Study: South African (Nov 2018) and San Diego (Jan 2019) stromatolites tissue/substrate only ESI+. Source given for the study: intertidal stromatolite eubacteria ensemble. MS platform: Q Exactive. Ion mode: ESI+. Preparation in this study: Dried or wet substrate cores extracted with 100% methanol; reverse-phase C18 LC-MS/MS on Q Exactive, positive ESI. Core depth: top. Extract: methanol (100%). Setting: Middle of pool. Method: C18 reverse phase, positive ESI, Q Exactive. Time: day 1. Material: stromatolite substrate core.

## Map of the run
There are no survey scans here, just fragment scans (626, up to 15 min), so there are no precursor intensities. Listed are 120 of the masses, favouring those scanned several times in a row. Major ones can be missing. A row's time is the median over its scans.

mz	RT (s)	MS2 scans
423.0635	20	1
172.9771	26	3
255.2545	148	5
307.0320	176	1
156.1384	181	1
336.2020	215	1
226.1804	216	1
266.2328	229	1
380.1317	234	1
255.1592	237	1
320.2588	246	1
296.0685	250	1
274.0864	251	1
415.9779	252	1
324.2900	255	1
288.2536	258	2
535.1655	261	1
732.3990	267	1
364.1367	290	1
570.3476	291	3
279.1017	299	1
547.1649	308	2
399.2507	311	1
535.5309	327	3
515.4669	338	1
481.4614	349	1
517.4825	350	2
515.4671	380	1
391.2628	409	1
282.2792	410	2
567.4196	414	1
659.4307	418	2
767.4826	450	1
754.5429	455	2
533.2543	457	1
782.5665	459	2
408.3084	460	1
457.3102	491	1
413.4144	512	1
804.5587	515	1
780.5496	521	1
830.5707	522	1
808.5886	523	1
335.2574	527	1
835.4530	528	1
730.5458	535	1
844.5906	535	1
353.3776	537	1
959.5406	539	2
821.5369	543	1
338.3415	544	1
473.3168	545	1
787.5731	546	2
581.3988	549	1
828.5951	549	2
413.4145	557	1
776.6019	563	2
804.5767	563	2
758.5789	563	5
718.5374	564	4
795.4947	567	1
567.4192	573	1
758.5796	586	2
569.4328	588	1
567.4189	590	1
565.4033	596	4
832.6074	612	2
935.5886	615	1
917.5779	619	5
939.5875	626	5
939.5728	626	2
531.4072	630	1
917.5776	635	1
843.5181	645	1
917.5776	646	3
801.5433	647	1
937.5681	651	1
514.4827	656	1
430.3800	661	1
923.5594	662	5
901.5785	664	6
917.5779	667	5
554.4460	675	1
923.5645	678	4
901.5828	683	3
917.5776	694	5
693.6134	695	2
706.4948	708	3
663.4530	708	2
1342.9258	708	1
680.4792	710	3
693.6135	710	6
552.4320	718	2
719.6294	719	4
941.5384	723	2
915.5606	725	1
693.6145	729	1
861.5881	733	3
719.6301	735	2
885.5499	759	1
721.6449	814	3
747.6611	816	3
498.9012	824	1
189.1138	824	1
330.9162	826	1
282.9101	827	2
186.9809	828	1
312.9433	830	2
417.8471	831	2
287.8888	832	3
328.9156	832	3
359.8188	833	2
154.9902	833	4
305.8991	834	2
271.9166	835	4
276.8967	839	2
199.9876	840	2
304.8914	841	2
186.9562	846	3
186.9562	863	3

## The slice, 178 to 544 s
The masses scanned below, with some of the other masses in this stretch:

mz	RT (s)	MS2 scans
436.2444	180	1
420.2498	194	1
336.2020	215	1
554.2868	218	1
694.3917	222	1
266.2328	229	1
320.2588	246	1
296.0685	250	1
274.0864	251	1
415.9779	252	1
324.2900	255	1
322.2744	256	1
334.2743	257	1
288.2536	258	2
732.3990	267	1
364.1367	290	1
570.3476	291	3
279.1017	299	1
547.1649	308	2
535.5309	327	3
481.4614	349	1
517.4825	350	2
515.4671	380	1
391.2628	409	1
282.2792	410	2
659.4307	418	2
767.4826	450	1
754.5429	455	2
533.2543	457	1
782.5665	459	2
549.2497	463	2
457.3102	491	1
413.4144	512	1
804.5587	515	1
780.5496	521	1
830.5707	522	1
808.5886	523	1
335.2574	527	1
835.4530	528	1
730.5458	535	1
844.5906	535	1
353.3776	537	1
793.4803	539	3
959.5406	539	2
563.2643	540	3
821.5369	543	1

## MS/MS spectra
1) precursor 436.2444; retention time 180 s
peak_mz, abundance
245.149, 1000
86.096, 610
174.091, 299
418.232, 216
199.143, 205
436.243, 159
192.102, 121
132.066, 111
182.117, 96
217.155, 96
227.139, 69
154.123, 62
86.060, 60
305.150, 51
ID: Likely formula C22H33N3O6 ([M+H]+, ion C22H34N3O6+).
Fragment ions:
- m/z 86.060 C4H8NO+
- m/z 86.096 C5H12N+
- m/z 132.066 C5H10NO3+
- m/z 154.123 C9H16NO+
- m/z 174.091 C11H12NO+
- m/z 182.117 C10H16NO2+
- m/z 192.102 C11H14NO2+
- m/z 199.143 C10H19N2O2+
- m/z 217.155 C10H21N2O3+
- m/z 227.139 C11H19N2O3+
- m/z 245.149 C11H21N2O4+
- m/z 305.150 C16H21N2O4+
- m/z 418.232 C22H32N3O5+ (H2O lost)
- m/z 436.243 C22H34N3O6+ (precursor)

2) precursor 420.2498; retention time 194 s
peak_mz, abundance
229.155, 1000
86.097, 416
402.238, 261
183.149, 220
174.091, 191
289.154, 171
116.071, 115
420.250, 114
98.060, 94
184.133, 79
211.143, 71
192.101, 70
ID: Likely formula C22H33N3O5 ([M+H]+, ion C22H34N3O5+).
Fragment ions:
- m/z 86.097 C5H12N+
- m/z 98.060 C5H8NO+
- m/z 116.071 C5H10NO2+
- m/z 174.091 C11H12NO+
- m/z 183.149 C10H19N2O+
- m/z 184.133 C10H18NO2+
- m/z 192.101 C11H14NO2+
- m/z 211.143 C11H19N2O2+
- m/z 229.155 C11H21N2O3+
- m/z 289.154 C16H21N2O3+
- m/z 402.238 C22H32N3O4+ (H2O lost)
- m/z 420.250 C22H34N3O5+ (precursor)

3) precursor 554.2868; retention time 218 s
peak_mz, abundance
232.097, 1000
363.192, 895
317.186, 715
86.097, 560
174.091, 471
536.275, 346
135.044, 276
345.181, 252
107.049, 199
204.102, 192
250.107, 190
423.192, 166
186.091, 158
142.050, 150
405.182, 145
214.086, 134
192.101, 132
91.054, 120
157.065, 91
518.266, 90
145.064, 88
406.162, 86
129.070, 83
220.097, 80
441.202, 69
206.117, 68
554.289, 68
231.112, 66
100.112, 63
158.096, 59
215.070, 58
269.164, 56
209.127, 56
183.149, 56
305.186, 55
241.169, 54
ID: Likely formula C30H39N3O7 ([M+H]+, ion C30H40N3O7+). Likely class: Carboxylic acids and derivatives.
Fragment ions:
- m/z 86.097 C5H12N+
- m/z 91.054 C7H7+
- m/z 100.112 C6H14N+
- m/z 107.049 C7H7O+
- m/z 129.070 C10H9+
- m/z 135.044 C8H7O2+
- m/z 142.050 C6H8NO3+
- m/z 145.064 C10H9O+
- m/z 157.065 C11H9O+
- m/z 158.096 C11H12N+
- m/z 174.091 C11H12NO+
- m/z 183.149 C10H19N2O+
- m/z 186.091 C12H12NO+
- m/z 192.101 C11H14NO2+
- m/z 204.102 C12H14NO2+
- m/z 206.117 C12H16NO2+
- m/z 209.127 C11H17N2O2+
- m/z 214.086 C13H12NO2+
- m/z 215.070 C13H11O3+
- m/z 220.097 C12H14NO3+
- m/z 231.112 C13H15N2O2+
- m/z 232.097 C13H14NO3+
- m/z 241.169 C16H21N2+
- m/z 250.107 C13H16NO4+
- m/z 269.164 C17H21N2O+
- m/z 305.186 C17H25N2O3+
- m/z 317.186 C18H25N2O3+
- m/z 345.181 C19H25N2O4+
- m/z 363.192 C19H27N2O5+
- m/z 405.182 C24H25N2O4+
- m/z 406.162 C19H24N3O7+
- m/z 423.192 C24H27N2O5+
- m/z 441.202 C24H29N2O6+
- m/z 518.266 C30H36N3O5+ (2 H2O lost)
- m/z 536.275 C30H38N3O6+ (H2O lost)
- m/z 554.289 C30H40N3O7+ (precursor)

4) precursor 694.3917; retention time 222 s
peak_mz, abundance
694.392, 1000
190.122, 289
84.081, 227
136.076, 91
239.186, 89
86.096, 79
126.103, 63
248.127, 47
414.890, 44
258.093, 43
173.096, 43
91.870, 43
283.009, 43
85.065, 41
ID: Low-mass fragments fit 136.076 C8H10NO+, 86.096 C5H12N+, 85.065 C5H9O+, 84.081 C5H10N+.

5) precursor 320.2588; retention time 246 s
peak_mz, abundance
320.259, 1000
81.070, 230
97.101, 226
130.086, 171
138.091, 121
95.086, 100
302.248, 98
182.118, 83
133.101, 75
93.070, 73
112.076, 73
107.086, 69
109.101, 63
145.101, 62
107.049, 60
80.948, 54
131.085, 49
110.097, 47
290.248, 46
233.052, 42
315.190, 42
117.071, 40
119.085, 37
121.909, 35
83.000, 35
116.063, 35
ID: Ion formula C20H34NO2+; adduct and structure open.
Fragment ions:
- m/z 81.070 C6H9+
- m/z 83.000 C3HNO2+•
- m/z 93.070 C7H9+
- m/z 95.086 C7H11+
- m/z 97.101 C7H13+
- m/z 107.049 C7H7O+
- m/z 107.086 C8H11+
- m/z 109.101 C8H13+
- m/z 110.097 C7H12N+
- m/z 112.076 C6H10NO+
- m/z 116.063 C9H8+•
- m/z 117.071 C9H9+
- m/z 119.085 C9H11+
- m/z 130.086 C6H12NO2+
- m/z 131.085 C10H11+
- m/z 133.101 C10H13+
- m/z 138.091 C8H12NO+
- m/z 145.101 C11H13+
- m/z 182.118 C10H16NO2+
- m/z 290.248 C19H32NO+ (CH2O lost)
- m/z 302.248 C20H32NO+ (H2O lost)
- m/z 320.259 C20H34NO2+ (precursor)

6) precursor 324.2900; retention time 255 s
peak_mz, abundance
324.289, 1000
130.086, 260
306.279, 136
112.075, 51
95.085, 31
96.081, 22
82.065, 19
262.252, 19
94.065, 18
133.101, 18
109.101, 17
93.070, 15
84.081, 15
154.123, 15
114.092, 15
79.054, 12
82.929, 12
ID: Ion formula C20H38NO2+; adduct and structure open.
Fragment ions:
- m/z 79.054 C6H7+
- m/z 82.065 C5H8N+
- m/z 84.081 C5H10N+
- m/z 93.070 C7H9+
- m/z 94.065 C6H8N+
- m/z 95.085 C7H11+
- m/z 96.081 C6H10N+
- m/z 109.101 C8H13+
- m/z 112.075 C6H10NO+
- m/z 114.092 C6H12NO+
- m/z 130.086 C6H12NO2+
- m/z 133.101 C10H13+
- m/z 154.123 C9H16NO+
- m/z 262.252 C18H32N+ (C2H6O2 lost)
- m/z 306.279 C20H36NO+ (H2O lost)
- m/z 324.289 C20H38NO2+ (precursor)

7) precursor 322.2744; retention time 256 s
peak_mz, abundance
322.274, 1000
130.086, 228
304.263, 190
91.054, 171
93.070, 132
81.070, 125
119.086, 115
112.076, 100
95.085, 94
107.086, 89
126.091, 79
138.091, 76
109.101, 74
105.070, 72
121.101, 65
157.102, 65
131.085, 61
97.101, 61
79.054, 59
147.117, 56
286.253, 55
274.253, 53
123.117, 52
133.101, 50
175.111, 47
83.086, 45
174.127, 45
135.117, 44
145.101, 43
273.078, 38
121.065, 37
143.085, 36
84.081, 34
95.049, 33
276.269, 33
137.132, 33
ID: Ion formula C20H36NO2+; adduct and structure open.
Fragment ions:
- m/z 79.054 C6H7+
- m/z 81.070 C6H9+
- m/z 83.086 C6H11+
- m/z 84.081 C5H10N+
- m/z 91.054 C7H7+
- m/z 93.070 C7H9+
- m/z 95.049 C6H7O+
- m/z 95.085 C7H11+
- m/z 97.101 C7H13+
- m/z 105.070 C8H9+
- m/z 107.086 C8H11+
- m/z 109.101 C8H13+
- m/z 112.076 C6H10NO+
- m/z 119.086 C9H11+
- m/z 121.065 C8H9O+
- m/z 121.101 C9H13+
- m/z 123.117 C9H15+
- m/z 126.091 C7H12NO+
- m/z 130.086 C6H12NO2+
- m/z 131.085 C10H11+
- m/z 133.101 C10H13+
- m/z 135.117 C10H15+
- m/z 137.132 C10H17+
- m/z 138.091 C8H12NO+
- m/z 143.085 C11H11+
- m/z 145.101 C11H13+
- m/z 147.117 C11H15+
- m/z 157.102 C12H13+
- m/z 174.127 C12H16N+
- m/z 175.111 C12H15O+
- m/z 274.253 C19H32N+ (CH4O2 lost)
- m/z 276.269 C19H34N+ (CH2O2 lost)
- m/z 286.253 C20H32N+ (2 H2O lost)
- m/z 304.263 C20H34NO+ (H2O lost)
- m/z 322.274 C20H36NO2+ (precursor)
Ranked candidates for C20H35NO2 [M+H]+:
- 20% rosiptor, C=C1CCC2C(CN)C(C3(C)CCC(O)CC3CO)CCC12C
- 80% not listed

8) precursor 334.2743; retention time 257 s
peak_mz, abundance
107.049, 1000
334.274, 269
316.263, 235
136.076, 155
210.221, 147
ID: [M+H]+ of C21H35NO2. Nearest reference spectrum 4-[(E)-3-Hydroxy-8,10-dimethyl-2-(methylamino)dodec-6-enyl]phenol, C(O)(CCC=CC(C)CC(C)CC)C(Cc1ccc(O)cc1)NC; the fit is partial, so an isomer is as likely. The spectrum does not place double bonds or branches. (Benzenoids / Benzene and substituted derivatives).
Fragment ions:
- m/z 107.049 C7H7O+
- m/z 210.221 C14H28N+
- m/z 316.263 C21H34NO+ (H2O lost)
- m/z 334.274 C21H36NO2+ (precursor)

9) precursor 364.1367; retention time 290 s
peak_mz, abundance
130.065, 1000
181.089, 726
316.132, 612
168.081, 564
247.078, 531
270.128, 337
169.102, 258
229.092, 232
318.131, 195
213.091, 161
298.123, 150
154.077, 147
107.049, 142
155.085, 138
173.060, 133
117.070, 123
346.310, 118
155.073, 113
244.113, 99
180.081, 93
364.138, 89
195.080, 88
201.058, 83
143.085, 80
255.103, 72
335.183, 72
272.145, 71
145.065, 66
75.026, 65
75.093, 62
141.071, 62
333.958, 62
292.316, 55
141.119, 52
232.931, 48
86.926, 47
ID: Likely formula C22H21NO2S ([M+H]+, ion C22H22NO2S+).
Fragment ions:
- m/z 75.026 C3H7S+
- m/z 107.049 C7H7O+
- m/z 117.070 C9H9+
- m/z 130.065 C9H8N+
- m/z 141.071 C11H9+
- m/z 143.085 C11H11+
- m/z 145.065 C10H9O+
- m/z 154.077 C12H10+•
- m/z 155.073 C11H9N+•
- m/z 155.085 C12H11+
- m/z 168.081 C12H10N+
- m/z 169.102 C13H13+
- m/z 173.060 C11H9O2+
- m/z 180.081 C13H10N+
- m/z 181.089 C13H11N+•
- m/z 195.080 C14H11O+
- m/z 213.091 C14H13O2+
- m/z 229.092 C14H15NS+•
- m/z 247.078 C14H15O2S+
- m/z 270.128 C20H16N+ (C2H6O2S lost)
- m/z 298.123 C21H16NO+
- m/z 316.132 C21H18NO2+ (CH4S lost)
- m/z 318.131 C21H20NS+ (CH2O2 lost)
- m/z 364.138 C22H22NO2S+ (precursor)

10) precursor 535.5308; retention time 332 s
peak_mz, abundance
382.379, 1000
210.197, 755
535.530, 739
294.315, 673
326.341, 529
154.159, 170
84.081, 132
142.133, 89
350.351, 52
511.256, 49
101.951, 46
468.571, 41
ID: Low-mass fragments fit 154.159 C10H20N+, 142.133 C7H16N3+, 84.081 C5H10N+. Tentative formulas, best first: C33H67N4O+, score 0.19.

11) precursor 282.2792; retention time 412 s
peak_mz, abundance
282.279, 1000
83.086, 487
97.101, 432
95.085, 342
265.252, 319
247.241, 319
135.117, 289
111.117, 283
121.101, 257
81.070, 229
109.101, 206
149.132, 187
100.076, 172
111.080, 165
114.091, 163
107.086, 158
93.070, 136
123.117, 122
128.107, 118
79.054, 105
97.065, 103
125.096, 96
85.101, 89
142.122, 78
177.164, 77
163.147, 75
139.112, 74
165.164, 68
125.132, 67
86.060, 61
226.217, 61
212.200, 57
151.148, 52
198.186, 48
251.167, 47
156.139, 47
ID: A weak lead: FA 18:1 amide, C18H35NO, [M+H]+.
Fragment ions:
- m/z 79.054 C6H7+
- m/z 81.070 C6H9+
- m/z 83.086 C6H11+
- m/z 85.101 C6H13+
- m/z 86.060 C4H8NO+
- m/z 93.070 C7H9+
- m/z 95.085 C7H11+
- m/z 97.065 C6H9O+
- m/z 97.101 C7H13+
- m/z 100.076 C5H10NO+
- m/z 107.086 C8H11+
- m/z 109.101 C8H13+
- m/z 111.080 C7H11O+
- m/z 111.117 C8H15+
- m/z 114.091 C6H12NO+
- m/z 121.101 C9H13+
- m/z 123.117 C9H15+
- m/z 125.096 C8H13O+
- m/z 125.132 C9H17+
- m/z 128.107 C7H14NO+
- m/z 135.117 C10H15+
- m/z 139.112 C9H15O+
- m/z 142.122 C8H16NO+
- m/z 149.132 C11H17+
- m/z 151.148 C11H19+
- m/z 156.139 C9H18NO+
- m/z 165.164 C12H21+
- m/z 198.186 C12H24NO+ (C6H12 lost)
- m/z 212.200 C13H26NO+ (C5H10 lost)
- m/z 226.217 C14H28NO+ (C4H8 lost)
- m/z 247.241 C18H31+ (H2O + NH3 lost)
- m/z 265.252 C18H33O+ (NH3 lost)
- m/z 282.279 C18H36NO+ (precursor)

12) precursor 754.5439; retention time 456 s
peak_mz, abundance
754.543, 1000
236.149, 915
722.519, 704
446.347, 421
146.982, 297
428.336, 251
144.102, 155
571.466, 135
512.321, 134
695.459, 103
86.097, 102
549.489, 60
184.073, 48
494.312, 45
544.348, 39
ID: Precursor loses CH4O to 722.519. Low-mass fragments fit 86.097 C5H12N+.

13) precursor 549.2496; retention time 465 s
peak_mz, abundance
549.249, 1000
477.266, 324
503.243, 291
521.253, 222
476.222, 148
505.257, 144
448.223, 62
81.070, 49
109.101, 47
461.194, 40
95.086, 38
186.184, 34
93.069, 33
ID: Tentative composition C33H33N4O4+.
Fragment ions:
- m/z 81.070 C6H9+
- m/z 93.069 C7H9+
- m/z 95.086 C7H11+
- m/z 109.101 C8H13+
- m/z 476.222 C32H30NO3+ (CH3N3O lost)
- m/z 477.266 C31H33N4O+ (C2O3 lost)
- m/z 503.243 C32H31N4O2+ (CH2O2 lost)
- m/z 505.257 C32H33N4O2+ (CO2 lost)
- m/z 521.253 C32H33N4O3+ (CO lost)
- m/z 549.249 C33H33N4O4+ (precursor)
Ranked candidates for C33H32N4O4 [M+H]+:
- 9% C=Cc1c(C)c2cc3nc4c5c6[nH]c(cc7nc(cc1[nH]2)C(C)=C7CC)c(C)c6C(=O)OC5(O)C(=O)CCC4C3C
- 5% C=CC1=C(C)c2cc3[nH]c(c4c5[nH]c(cc6nc(cc1n2)C(C)=C6CC)c(C)c5C(=O)OC4=O)C(CCC=O)C3C (in silico)
- 86% not listed

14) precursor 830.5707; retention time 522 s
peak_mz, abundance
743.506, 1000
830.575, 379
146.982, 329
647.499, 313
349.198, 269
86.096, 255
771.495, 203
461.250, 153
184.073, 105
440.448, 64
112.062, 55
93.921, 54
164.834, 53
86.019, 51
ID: Precursor loses C3H9N to 771.495. Low-mass fragments fit 86.096 C5H12N+.

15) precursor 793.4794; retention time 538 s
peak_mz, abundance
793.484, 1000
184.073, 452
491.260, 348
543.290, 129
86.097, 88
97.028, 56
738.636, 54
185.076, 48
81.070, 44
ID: Low-mass fragments fit 97.028 C5H5O2+, 86.097 C5H12N+, 81.070 C6H9+.

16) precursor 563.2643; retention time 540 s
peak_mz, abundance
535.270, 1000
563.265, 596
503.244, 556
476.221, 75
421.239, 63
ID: Tentative composition C34H35N4O4+. Likely class: Tetrapyrroles and derivatives.
Fragment ions:
- m/z 421.239 C28H29N4+
- m/z 476.221 C32H30NO3+ (C2H5N3O lost)
- m/z 503.244 C32H31N4O2+ (C2H4O2 lost)
- m/z 535.270 C33H35N4O3+ (CO lost)
- m/z 563.265 C34H35N4O4+ (precursor)
Ranked candidates for C34H34N4O4 [M+H]+:
- 20% C=CC1=C(C)c2cc3[nH]c(cc4nc(cc5[nH]c(cc1n2)c(C)c5CCC(=O)O)C(CCOC=O)=C4C)c(C)c3C=C
- 80% not listed

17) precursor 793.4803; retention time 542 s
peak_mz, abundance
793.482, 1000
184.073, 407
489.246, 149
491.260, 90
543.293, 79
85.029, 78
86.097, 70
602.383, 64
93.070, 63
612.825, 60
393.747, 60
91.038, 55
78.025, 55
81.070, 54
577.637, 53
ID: Low-mass fragments fit 93.070 C7H9+, 91.038 C3H7O3+, 86.097 C5H12N+, 85.029 C4H5O2+, 81.070 C6H9+.

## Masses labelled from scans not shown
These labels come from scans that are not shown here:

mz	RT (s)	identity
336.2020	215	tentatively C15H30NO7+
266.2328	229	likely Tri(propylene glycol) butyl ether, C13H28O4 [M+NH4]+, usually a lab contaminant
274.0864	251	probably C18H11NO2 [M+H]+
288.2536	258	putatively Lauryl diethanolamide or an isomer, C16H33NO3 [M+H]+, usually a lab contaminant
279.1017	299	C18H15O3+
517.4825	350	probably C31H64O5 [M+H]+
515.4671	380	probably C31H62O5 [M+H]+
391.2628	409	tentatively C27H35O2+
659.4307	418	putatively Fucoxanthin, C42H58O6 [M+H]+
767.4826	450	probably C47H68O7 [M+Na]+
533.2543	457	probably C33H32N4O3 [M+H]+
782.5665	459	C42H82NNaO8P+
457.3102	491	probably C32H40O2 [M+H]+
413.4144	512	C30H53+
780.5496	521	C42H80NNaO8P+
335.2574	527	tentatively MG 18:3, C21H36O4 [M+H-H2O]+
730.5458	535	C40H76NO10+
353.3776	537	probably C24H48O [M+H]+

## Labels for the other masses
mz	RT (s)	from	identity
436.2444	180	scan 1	probably C22H33N3O6 [M+H]+
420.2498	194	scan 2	probably C22H33N3O5 [M+H]+
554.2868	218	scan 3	probably C30H39N3O7 [M+H]+
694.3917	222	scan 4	unlabelled
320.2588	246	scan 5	C20H34NO2+
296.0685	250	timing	probably [M+Na]+ of the molecule that gives 274.0864 (C18H11NO2)
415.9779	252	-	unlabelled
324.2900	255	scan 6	C20H38NO2+
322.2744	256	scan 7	C20H36NO2+
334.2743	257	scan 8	tentatively 4-[(E)-3-Hydroxy-8,10-dimethyl-2-(methylamino)dodec-6-enyl]phenol or an isomer, C21H35NO2 [M+H]+
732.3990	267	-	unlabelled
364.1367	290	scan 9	probably C22H21NO2S [M+H]+
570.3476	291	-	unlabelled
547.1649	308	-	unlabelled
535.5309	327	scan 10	unlabelled
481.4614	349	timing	probably [M+H-2H2O]+ of the molecule that gives 517.4825 (C31H64O5)
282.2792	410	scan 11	tentatively FA 18:1 amide, C18H35NO [M+H]+, usually a lab contaminant
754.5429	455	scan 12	unlabelled
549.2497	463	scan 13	tentatively C33H33N4O4+
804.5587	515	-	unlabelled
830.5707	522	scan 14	unlabelled
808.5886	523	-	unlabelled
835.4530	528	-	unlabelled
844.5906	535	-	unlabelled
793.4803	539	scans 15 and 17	unlabelled
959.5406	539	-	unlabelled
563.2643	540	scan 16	tentatively C34H35N4O4+
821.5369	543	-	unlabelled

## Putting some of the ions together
- At 251 s, 2 masses probably come from one molecule, C18H11NO2: 274.0864 [M+H]+ and 296.0685 [M+Na]+.
- At 350 s, 2 masses probably come from one molecule, C31H64O5: 517.4825 [M+H]+ and 481.4614 [M+H-2H2O]+.